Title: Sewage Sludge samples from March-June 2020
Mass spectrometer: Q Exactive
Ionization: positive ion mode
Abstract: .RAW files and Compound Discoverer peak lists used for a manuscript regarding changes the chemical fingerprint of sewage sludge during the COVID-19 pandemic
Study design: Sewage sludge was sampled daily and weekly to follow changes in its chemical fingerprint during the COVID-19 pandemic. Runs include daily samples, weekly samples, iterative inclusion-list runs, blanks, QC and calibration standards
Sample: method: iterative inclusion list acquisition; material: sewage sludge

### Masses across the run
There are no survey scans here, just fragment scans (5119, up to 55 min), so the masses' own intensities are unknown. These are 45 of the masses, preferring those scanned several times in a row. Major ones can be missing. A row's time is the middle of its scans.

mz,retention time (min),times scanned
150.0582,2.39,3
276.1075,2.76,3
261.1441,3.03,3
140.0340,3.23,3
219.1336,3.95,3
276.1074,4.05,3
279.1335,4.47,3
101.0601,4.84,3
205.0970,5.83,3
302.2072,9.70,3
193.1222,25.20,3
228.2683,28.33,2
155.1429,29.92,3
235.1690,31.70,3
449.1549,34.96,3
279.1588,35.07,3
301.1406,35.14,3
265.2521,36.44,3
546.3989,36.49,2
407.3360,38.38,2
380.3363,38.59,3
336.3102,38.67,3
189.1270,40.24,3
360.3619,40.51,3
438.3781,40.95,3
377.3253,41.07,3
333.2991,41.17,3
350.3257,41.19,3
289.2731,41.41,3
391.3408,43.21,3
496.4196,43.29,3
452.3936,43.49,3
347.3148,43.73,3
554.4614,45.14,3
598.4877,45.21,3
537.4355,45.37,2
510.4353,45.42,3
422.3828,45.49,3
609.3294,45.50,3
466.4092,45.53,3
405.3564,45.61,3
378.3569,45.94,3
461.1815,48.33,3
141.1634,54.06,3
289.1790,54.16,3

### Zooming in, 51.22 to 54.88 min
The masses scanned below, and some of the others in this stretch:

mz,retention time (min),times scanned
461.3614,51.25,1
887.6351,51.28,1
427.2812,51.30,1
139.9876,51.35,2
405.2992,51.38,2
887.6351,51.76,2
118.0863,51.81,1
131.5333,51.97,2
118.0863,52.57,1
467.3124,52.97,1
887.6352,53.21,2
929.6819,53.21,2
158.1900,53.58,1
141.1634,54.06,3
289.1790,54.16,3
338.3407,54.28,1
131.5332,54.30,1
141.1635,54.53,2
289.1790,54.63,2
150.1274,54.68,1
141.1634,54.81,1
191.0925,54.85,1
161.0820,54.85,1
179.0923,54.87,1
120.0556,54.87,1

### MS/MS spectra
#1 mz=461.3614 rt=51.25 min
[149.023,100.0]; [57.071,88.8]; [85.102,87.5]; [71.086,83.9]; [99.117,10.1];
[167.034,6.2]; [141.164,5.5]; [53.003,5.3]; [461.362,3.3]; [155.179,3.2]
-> [M+H]+ of C29H48O4; a weak lead is CC(C)CCCCCCCCOC(=O)c1ccccc1C(=O)OCCCCCCCC(C)C or something close to it. (p = 0.51).
Annotated peaks:
53.003 = C3HO+
57.071 = C4H9+
71.086 = C5H11+
85.102 = C6H13+
99.117 = C7H15+
141.164 = C10H21+
149.023 = C8H5O3+
167.034 = C8H7O4+
461.362 = C29H49O4+ precursor
Possible structures for C29H48O4 [M+H]+ (probability):
CC(C)CCCCCCCCOC(=O)c1ccccc1C(=O)OCCCCCCCC(C)C, p=0.16
1-O-decyl 2-O-undecyl benzene-1,2-dicarboxylate, CCCCCCCCCCCOC(=O)c1ccccc1C(=O)OCCCCCCCCCC, p=0.08
CC(C)CCCCCCCCCCOC(=O)c1ccccc1C(=O)OCCCCCC(C)C, p=0.05
1-O-decyl 2-O-(9-methyldecyl) benzene-1,2-dicarboxylate, CCCCCCCCCCOC(=O)c1ccccc1C(=O)OCCCCCCCCC(C)C, p=0.04
2-O-(8-methylnonyl) 1-O-undecyl benzene-1,2-dicarboxylate, CCCCCCCCCCCOC(=O)c1ccccc1C(=O)OCCCCCCCC(C)C, p=0.03
none of these, p=0.64

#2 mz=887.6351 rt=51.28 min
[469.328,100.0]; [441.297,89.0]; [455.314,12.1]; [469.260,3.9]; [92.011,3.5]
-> Composition C54H88NaO8+; not identified further. Another ion of the same compound would help confirm this.

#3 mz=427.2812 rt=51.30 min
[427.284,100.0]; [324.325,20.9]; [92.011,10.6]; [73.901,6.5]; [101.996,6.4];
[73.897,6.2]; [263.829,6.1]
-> Composition C25H40NaO4+; not identified further. Another ion of the same compound would help confirm this.

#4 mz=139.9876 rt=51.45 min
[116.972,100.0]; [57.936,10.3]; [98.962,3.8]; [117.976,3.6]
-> Likely inorganic or metal-containing ion. (p = 0.80)

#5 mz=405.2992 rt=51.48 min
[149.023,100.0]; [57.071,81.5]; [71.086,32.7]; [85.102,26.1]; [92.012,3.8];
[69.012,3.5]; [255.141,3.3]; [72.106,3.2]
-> Likely formula C25H40O4 ([M+H]+, ion C25H41O4+). (p = 0.98). Likely class: Benzene and substituted derivatives.
Annotated peaks:
57.071 = C4H9+
71.086 = C5H11+
85.102 = C6H13+
149.023 = C8H5O3+
Possible structures for C25H40O4 [M+H]+ (probability):
1-O-heptyl 2-O-(8-methylnonyl) benzene-1,2-dicarboxylate, CCCCCCCOC(=O)c1ccccc1C(=O)OCCCCCCCC(C)C, p=0.20
CC(C)CCCCCCCOC(=O)c1ccccc1C(=O)OCCCCC(C)C (in silico), p=0.10
CC(C)CCCCCCOC(=O)c1ccccc1C(=O)OCCCCCC(C)C, p=0.05
CCCCCCCCCCOC(=O)c1ccccc1C(=O)OC(C(C)C)C(C)C, p=0.04
none of these, p=0.61

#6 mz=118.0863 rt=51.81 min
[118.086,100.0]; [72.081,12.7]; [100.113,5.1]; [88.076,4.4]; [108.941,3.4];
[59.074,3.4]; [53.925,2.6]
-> Composition C5H12NO2+; not identified further. (p = 0.96). Likely class: Carboxylic acids and derivatives.
Annotated peaks:
72.081 = C4H10N+ loss of CH2O2
88.076 = C4H10NO+ loss of CH2O
118.086 = C5H12NO2+ precursor

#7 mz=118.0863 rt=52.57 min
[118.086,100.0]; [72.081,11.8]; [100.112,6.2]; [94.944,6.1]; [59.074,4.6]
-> Composition C5H12NO2+; not identified further. (p = 0.92). Likely class: Carboxylic acids and derivatives.
Annotated peaks:
72.081 = C4H10N+ loss of CH2O2
118.086 = C5H12NO2+ precursor

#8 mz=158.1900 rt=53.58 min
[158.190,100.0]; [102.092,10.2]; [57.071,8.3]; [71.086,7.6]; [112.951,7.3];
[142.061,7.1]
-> Composition C10H24N+; not identified further.

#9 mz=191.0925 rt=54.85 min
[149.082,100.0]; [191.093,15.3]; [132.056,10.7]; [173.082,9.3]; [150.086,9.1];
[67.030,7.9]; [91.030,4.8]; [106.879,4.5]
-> Likely formula C9H10N4O ([M+H]+, ion C9H11N4O+). (p = 0.97). Likely class: Organonitrogen compounds.
Annotated peaks:
67.030 = C3H3N2+
91.030 = C5H3N2+
132.056 = C7H6N3+ loss of C2H5NO
149.082 = C7H9N4+ loss of C2H2O
173.082 = C9H9N4+ loss of H2O
191.093 = C9H11N4O+ precursor
Possible structures for C9H10N4O [M+H]+ (probability):
CC(=O)Nc1nc(C)c(C#N)c(C)n1 (in silico), p=0.13
CC(=O)Nc1nc(C)nc(C)c1C#N (in silico), p=0.03
none of these, p=0.84

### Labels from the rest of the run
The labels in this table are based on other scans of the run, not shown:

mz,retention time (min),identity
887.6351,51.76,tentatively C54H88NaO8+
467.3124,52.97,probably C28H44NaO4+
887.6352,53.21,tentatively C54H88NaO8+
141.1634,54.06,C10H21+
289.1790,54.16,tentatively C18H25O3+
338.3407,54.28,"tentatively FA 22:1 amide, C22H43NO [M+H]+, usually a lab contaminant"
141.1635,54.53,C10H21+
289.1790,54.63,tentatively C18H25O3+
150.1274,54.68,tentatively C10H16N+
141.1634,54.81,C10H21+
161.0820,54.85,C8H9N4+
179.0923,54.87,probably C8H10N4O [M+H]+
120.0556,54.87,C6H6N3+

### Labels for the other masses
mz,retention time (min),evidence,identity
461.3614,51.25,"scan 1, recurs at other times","tentatively CC(C)CCCCCCCCOC(=O)c1ccccc1C(=O)OCCCCCCCC(C)C or an isomer, C29H48O4 [M+H]+, usually a lab contaminant (perhaps background, or a peak's tail)"
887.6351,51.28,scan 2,probably C54H88NaO8+
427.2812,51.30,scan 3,probably C25H40NaO4+
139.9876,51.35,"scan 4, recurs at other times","probably an inorganic or metal-containing ion (perhaps background, or a peak's tail)"
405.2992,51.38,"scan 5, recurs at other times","probably C25H40O4 [M+H]+ (perhaps background, or a peak's tail)"
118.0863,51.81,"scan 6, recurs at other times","C5H12NO2+ (perhaps background, or a peak's tail)"
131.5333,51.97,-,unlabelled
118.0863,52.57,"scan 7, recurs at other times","C5H12NO2+ (perhaps background, or a peak's tail)"
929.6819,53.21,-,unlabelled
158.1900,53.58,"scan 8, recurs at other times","probably C10H24N+ (perhaps background, or a peak's tail)"
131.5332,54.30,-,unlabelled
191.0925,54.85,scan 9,probably C9H10N4O [M+H]+